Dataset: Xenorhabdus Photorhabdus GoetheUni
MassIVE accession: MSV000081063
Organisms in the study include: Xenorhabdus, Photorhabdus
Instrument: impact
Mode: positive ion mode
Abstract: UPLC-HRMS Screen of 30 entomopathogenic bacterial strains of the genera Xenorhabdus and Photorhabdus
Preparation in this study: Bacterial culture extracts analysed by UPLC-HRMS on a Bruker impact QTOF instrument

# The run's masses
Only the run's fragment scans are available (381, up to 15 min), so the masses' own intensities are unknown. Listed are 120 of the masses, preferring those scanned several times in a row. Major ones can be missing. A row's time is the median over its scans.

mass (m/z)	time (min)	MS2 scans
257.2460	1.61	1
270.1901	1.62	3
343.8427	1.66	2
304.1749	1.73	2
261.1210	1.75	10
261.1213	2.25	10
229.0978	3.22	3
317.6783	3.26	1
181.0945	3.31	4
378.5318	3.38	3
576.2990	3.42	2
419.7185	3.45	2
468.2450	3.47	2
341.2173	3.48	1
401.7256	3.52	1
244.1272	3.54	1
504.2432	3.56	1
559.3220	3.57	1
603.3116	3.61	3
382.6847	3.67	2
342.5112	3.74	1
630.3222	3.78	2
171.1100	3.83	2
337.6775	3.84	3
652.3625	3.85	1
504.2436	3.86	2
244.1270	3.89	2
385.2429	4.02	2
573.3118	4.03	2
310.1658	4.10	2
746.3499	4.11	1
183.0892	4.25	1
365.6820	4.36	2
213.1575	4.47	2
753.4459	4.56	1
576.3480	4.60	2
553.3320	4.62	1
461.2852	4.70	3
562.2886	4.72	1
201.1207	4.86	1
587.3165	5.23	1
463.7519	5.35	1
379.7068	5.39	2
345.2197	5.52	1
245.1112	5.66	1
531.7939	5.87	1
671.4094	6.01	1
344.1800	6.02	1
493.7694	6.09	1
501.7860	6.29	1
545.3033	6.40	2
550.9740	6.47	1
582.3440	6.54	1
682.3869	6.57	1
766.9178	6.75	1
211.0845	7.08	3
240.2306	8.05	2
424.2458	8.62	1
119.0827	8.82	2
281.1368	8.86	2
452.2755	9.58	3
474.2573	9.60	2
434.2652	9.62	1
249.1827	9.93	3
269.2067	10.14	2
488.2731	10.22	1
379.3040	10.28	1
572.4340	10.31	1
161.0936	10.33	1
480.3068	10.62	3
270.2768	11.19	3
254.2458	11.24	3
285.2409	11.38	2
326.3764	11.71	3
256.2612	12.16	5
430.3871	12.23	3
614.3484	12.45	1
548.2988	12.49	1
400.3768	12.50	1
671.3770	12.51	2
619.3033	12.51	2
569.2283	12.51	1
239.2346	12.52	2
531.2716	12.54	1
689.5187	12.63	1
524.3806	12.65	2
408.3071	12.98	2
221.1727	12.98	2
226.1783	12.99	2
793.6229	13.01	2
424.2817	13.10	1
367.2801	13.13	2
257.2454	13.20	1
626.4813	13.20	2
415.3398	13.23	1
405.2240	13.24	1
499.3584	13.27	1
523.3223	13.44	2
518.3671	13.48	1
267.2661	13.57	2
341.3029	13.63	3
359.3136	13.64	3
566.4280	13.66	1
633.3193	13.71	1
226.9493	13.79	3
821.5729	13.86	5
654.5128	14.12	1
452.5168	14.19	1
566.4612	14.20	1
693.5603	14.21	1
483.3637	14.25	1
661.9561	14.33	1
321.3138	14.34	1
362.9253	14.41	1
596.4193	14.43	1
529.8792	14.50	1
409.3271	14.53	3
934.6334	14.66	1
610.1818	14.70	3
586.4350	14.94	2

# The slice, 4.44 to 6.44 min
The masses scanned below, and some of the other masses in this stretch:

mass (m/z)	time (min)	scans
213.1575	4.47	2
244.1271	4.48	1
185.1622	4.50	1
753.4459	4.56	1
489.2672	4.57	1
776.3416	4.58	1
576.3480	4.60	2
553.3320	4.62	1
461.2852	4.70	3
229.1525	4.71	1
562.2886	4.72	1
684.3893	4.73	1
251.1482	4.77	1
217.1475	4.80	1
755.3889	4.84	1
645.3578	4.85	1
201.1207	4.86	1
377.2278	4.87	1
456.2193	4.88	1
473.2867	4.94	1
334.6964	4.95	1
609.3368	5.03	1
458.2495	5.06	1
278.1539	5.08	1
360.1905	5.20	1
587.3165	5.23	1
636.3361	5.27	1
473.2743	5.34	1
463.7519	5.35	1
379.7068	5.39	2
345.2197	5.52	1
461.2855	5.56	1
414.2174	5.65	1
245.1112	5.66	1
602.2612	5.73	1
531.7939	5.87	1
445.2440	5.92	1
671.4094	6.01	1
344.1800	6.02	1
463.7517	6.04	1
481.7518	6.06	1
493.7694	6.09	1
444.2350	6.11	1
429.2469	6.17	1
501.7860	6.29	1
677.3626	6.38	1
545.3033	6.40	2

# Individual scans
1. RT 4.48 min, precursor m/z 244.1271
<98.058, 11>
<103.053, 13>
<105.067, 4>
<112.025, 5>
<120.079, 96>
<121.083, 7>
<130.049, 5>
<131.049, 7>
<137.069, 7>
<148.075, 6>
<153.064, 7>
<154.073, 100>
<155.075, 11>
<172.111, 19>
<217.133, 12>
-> Ranked ion formulas (unconfirmed): C10H18N3O4+ 0.13.

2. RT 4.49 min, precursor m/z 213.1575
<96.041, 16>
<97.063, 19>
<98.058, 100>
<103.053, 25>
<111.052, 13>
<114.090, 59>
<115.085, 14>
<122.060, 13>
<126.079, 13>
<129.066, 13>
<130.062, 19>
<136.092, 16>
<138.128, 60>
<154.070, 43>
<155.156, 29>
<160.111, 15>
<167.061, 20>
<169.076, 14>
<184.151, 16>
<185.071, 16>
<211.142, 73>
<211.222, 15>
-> Tentative composition C11H21N2O2+. This scan alone may not settle the call.

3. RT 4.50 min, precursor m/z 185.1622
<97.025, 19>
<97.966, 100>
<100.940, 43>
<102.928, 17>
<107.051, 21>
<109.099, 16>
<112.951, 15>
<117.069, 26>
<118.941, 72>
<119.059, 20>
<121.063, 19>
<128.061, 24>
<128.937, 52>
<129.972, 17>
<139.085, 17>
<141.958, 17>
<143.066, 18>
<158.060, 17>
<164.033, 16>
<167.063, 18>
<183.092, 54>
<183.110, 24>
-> Tentative composition C10H21N2O+. This scan alone may not settle the call. Some main peaks are unassigned, so the spectrum may be mixed.

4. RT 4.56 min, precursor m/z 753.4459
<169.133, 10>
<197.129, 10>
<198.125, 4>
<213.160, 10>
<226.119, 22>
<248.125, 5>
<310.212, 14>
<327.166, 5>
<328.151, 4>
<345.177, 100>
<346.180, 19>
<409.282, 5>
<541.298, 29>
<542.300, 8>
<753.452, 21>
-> Ion C35H61N8O10+, likely [M+H]+ of C35H60N8O10; structure open.
Chance of each structure for C35H60N8O10 [M+H]+: CC(C)CC(NC(=O)C(N)C(C)C)C(=O)N1CCCC1C(=O)NC(C(=O)N1CCCC1C(=O)NC(CCC(N)=O)C(=O)NC(C(=O)O)C(C)O)C(C)C (in silico), p=6%; CCC(C)C(NC(=O)C(N)C(C)C)C(=O)N1CCCC1C(=O)NC(C(=O)N1CCCC1C(=O)NC(CCC(N)=O)C(=O)NC(C(=O)O)C(C)O)C(C)C (in silico), p=4%; other, p=90%
Fragment ions: 169.133 C9H17N2O+; 198.125 C14H16N+; 753.452 C35H61N8O10+ precursor

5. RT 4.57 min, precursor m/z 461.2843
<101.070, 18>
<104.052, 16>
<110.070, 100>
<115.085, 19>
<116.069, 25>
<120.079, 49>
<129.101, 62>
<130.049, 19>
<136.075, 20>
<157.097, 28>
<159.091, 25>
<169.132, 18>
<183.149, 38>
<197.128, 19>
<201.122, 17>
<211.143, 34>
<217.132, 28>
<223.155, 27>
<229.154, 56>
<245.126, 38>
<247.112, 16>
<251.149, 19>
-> Ranked ion formulas (unconfirmed): C22H41N2O8+ 0.12. Small ions: 116.069 C5H10NO2+, 115.085 C5H11N2O+, 101.070 C4H9N2O+.

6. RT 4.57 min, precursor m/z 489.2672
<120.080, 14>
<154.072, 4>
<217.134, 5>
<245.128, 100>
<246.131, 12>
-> Tentatively CC(C)CC(N)C(=O)N1CCCC1C(=O)NC(Cc1ccc(O)cc1)C(=O)N1CCCC1C(=O)O or a related isomer (C25H36N4O6, [M+H]+). This scan alone may not settle the call.
Chance of each structure for C25H36N4O6 [M+H]+: CC(C)CC(N)C(=O)N1CCCC1C(=O)NC(Cc1ccc(O)cc1)C(=O)N1CCCC1C(=O)O, p=30%; CCC(C)C(N)C(=O)N1CCCC1C(=O)NC(Cc1ccc(O)cc1)C(=O)N1CCCC1C(=O)O (in silico), p=5%; other, p=65%
Fragment ions: 120.080 C8H10N+; 217.134 C13H17N2O+

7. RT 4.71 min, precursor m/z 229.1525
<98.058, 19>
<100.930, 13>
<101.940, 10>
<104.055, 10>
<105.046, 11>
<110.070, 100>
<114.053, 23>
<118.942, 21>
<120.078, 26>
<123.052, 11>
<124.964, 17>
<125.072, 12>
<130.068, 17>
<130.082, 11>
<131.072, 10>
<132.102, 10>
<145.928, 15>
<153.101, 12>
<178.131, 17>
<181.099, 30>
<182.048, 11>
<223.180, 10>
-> Ranked ion formulas (unconfirmed): C11H21N2O3+ 0.09. Small ions: 132.102 C6H14NO2+.

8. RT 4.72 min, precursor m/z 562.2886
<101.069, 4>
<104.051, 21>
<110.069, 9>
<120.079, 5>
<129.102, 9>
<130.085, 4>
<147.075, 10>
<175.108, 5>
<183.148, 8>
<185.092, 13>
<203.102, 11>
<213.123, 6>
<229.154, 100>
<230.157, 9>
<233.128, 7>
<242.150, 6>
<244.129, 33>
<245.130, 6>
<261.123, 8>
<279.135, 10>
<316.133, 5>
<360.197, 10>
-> Ion C24H44N5O8S+, likely [M+H]+ of C24H43N5O8S; structure open. This scan alone may not settle the call.
Fragment ions: 104.051 C4H10NS+; 110.069 C5H8N3+; 120.079 C8H10N+; 129.102 C6H13N2O+; 130.085 C6H12NO2+; 147.075 C5H11N2O3+; 183.148 C10H19N2O+; 185.092 C8H13N2O3+; 203.102 C8H15N2O4+; 316.133 C14H22NO7+

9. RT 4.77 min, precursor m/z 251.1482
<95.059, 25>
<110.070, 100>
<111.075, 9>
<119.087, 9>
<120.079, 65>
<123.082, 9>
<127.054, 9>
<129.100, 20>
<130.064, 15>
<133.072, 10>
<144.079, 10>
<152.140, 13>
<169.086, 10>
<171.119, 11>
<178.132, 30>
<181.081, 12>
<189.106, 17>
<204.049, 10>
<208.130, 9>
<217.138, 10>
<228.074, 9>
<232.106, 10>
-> Small ions: 130.064 C9H8N+. Possible markers: 130.064 (indole methylene).

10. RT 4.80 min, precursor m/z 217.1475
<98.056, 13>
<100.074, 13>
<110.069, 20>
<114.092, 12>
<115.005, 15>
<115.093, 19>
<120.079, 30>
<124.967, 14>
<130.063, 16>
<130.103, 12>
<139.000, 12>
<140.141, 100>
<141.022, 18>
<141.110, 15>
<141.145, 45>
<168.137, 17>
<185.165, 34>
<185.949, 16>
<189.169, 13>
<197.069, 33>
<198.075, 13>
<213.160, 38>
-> Small ions: 140.141 C9H18N+.

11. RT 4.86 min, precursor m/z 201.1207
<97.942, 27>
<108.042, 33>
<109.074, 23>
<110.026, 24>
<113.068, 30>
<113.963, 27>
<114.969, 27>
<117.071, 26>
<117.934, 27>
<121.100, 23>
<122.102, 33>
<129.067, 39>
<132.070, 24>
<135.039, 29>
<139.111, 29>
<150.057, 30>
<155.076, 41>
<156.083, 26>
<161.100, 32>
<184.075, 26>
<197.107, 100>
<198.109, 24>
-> Tentative composition C9H17N2O3+. May be an in-source fragment. Some main peaks are unassigned, so the spectrum may be mixed.

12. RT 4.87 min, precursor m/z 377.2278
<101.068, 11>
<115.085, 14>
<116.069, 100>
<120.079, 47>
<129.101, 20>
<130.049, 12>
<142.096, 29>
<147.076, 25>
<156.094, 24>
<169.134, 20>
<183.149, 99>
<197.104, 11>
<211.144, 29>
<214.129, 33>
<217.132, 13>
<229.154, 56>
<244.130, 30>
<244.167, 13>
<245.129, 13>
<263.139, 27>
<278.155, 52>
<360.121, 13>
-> Small ions: 116.069 C5H10NO2+, 115.085 C5H11N2O+, 101.068 C4H9N2O+.

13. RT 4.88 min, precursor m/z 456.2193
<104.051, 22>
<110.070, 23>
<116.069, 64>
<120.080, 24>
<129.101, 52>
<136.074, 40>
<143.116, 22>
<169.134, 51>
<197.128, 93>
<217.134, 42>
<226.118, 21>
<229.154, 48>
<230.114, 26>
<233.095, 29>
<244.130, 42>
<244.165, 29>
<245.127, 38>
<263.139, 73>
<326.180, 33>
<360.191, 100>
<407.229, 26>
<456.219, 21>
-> Small ions: 169.134 C9H17N2O+, 116.069 C5H10NO2+.

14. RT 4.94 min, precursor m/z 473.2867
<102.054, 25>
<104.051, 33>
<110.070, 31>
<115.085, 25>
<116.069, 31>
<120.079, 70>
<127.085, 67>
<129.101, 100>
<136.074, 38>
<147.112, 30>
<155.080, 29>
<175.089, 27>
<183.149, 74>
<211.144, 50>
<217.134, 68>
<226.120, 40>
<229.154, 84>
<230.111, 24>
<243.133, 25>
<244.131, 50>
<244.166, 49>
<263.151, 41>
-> Small ions: 116.069 C5H10NO2+, 115.085 C5H11N2O+, 102.054 C4H8NO2+.

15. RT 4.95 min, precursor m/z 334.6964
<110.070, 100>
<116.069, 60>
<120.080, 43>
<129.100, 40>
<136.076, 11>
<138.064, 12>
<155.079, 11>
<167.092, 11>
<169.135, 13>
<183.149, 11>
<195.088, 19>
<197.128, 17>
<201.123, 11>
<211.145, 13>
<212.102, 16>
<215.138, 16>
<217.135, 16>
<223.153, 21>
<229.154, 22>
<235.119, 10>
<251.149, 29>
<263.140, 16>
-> Small ions: 116.069 C5H10NO2+.

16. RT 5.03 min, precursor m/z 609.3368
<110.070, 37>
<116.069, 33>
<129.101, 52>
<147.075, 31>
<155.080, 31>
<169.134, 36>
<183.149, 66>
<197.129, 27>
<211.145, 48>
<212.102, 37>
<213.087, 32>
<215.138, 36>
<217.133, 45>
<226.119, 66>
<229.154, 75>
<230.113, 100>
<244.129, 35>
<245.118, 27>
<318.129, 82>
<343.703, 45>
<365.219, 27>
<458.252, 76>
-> Small ions: 169.134 C9H17N2O+, 116.069 C5H10NO2+.

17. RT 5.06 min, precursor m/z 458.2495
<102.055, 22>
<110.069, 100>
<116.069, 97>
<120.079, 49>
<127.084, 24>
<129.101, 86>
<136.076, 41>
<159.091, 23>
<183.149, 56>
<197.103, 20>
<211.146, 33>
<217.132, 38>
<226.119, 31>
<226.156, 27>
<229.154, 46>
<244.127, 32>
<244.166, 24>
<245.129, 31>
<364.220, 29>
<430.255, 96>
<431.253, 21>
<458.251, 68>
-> Tentative composition C22H32N7O4+. This scan alone may not settle the call.
Fragment ions: 102.055 C4H8NO2+; 110.069 C5H8N3+; 116.069 C5H10NO2+; 120.079 C8H10N+; 127.084 C6H11N2O+; 129.101 C6H13N2O+; 159.091 C10H11N2+; 183.149 C10H19N2O+; 197.103 C8H13N4O2+; 211.146 C16H19+; 217.132 C13H17N2O+; 226.156 C16H20N+; 244.166 C16H22NO+; 430.255 C21H32N7O3+ (loss of CO); 458.251 C22H32N7O4+ precursor

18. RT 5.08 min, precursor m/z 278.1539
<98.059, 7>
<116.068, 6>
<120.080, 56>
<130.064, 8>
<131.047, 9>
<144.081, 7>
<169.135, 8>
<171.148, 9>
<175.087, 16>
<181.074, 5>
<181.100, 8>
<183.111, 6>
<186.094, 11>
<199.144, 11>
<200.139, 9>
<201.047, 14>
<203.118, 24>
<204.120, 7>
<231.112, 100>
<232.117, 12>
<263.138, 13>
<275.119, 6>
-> Ranked ion formulas (unconfirmed): C19H20NO+ 0.65. Top candidate: [M+H]+ of C19H19NO. Assuming C19H20NO+: assigned ions: 231.112 C18H15+, 181.100 C14H13+, 144.081 C10H10N+, 131.047 C9H7O+, 130.064 C9H8N+, 120.080 C8H10N+, 98.059 C5H8NO+.

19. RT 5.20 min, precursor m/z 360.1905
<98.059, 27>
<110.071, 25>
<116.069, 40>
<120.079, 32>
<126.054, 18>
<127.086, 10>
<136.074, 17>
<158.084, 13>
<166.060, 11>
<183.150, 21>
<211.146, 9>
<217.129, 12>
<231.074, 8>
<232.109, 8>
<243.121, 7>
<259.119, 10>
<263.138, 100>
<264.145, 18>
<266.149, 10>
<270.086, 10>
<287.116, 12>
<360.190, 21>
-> Tentative composition C19H26N3O4+. This scan alone may not settle the call.
Chance of each structure for C19H25N3O4 [M+H]+: Pro-Pro-Phe, O=C(O)C(Cc1ccccc1)NC(=O)C1CCCN1C(=O)C1CCCN1, p=21%; Pro-Phe-Pro, O=C(NC(Cc1ccccc1)C(=O)N1CCCC1C(=O)O)C1CCCN1, p=5%; Phe-Pro-Pro, NC(Cc1ccccc1)C(=O)N1CCCC1C(=O)N1CCCC1C(=O)O, p=3%; other, p=71%
Fragment ions: 98.059 C5H8NO+; 110.071 C5H8N3+; 116.069 C5H10NO2+; 120.079 C8H10N+; 126.054 C6H8NO2+; 127.086 C6H11N2O+; 136.074 C8H10NO+; 166.060 C7H8N3O2+ (loss of C12H18O2); 211.146 C16H19+ (loss of C3H7N3O4); 231.074 C12H11N2O3+ (loss of C7H15NO); 232.109 C17H14N+; 259.119 C18H15N2+; 263.138 C14H19N2O3+ (loss of C5H7NO); 360.190 C19H26N3O4+ precursor

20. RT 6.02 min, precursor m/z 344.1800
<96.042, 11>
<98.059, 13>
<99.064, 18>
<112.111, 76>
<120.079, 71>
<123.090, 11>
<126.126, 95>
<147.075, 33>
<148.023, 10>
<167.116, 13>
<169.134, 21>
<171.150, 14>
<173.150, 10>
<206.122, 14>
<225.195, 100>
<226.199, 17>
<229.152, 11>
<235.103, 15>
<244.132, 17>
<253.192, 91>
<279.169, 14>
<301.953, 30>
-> Tentative composition C15H26N3O6+.
Chance of each structure for C15H25N3O6 [M+H]+: CCCC1(C(=O)NC(CCC(=O)O)C(=O)O)CCCN1C(=O)CN, p=39%; other, p=61%
Fragment ions: 96.042 C5H6NO+; 98.059 C5H8NO+; 112.111 C7H14N+; 120.079 C8H10N+; 123.090 C7H11N2+; 126.126 C8H16N+; 147.075 C5H11N2O3+ (loss of C10H15NO3); 148.023 C4H6NO5+ (loss of C11H20N2O); 167.116 C9H15N2O+ (loss of C6H11NO5); 225.195 C13H25N2O+ (loss of C2HNO5); 229.152 C11H21N2O3+ (loss of C4H5NO3)

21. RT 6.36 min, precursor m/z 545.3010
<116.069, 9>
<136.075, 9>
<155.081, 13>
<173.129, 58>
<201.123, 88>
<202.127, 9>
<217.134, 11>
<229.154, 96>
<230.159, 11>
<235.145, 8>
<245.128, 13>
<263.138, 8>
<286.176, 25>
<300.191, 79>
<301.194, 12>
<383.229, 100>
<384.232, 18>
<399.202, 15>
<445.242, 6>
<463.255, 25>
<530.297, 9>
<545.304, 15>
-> Ranked ion formulas (unconfirmed): C24H46N2NaO10+ 0.09. Small ions: 116.069 C5H10NO2+.

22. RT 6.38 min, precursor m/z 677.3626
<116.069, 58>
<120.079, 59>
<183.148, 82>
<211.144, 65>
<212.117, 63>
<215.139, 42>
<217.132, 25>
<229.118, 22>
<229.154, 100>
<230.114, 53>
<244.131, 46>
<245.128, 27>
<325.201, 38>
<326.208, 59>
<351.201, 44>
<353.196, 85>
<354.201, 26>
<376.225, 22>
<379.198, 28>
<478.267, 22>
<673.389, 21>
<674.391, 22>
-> Ion C36H49N6O7+, likely [M+H]+ of C36H48N6O7; structure open. This scan alone may not settle the call.
Fragment ions: 116.069 C5H10NO2+; 120.079 C8H10N+; 183.148 C10H19N2O+; 212.117 C13H14N3+; 217.132 C13H17N2O+; 244.131 C15H18NO2+; 326.208 C21H28NO2+

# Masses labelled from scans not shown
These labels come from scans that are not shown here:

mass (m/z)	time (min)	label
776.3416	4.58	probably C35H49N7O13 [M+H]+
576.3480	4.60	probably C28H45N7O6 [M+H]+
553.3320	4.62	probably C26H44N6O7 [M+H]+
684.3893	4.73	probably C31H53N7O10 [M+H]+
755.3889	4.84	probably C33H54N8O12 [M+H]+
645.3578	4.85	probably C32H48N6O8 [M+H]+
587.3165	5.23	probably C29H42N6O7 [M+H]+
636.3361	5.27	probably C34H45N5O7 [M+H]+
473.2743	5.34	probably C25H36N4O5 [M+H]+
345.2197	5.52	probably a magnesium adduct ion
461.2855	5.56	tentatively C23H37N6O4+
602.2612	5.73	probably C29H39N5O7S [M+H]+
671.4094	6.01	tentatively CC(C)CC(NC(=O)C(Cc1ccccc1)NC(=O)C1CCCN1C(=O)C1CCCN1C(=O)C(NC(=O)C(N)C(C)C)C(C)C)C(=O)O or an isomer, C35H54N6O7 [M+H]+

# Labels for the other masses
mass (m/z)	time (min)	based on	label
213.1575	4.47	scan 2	tentatively C11H21N2O2+
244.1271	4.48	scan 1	no label
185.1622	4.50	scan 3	tentatively C10H21N2O+ (the spectrum may be mixed)
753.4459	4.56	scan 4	probably C35H60N8O10 [M+H]+
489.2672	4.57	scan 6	tentatively CC(C)CC(N)C(=O)N1CCCC1C(=O)NC(Cc1ccc(O)cc1)C(=O)N1CCCC1C(=O)O or an isomer, C25H36N4O6 [M+H]+
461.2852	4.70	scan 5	no label
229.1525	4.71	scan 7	no label
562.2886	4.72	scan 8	probably C24H43N5O8S [M+H]+
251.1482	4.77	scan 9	no label
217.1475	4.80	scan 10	no label
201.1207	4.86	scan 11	tentatively C9H17N2O3+ (the spectrum may be mixed)
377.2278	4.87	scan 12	no label
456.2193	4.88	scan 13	no label
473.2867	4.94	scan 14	no label
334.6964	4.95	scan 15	no label
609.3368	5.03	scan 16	no label
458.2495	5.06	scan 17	tentatively C22H32N7O4+
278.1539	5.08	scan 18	no label
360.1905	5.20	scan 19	tentatively C19H26N3O4+
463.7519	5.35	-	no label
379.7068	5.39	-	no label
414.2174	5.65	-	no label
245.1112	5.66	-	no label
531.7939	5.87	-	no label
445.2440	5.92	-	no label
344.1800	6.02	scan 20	tentatively C15H26N3O6+
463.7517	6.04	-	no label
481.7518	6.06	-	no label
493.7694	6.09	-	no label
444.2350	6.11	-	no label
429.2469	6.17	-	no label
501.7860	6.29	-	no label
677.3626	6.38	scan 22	probably C36H48N6O7 [M+H]+
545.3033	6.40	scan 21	no label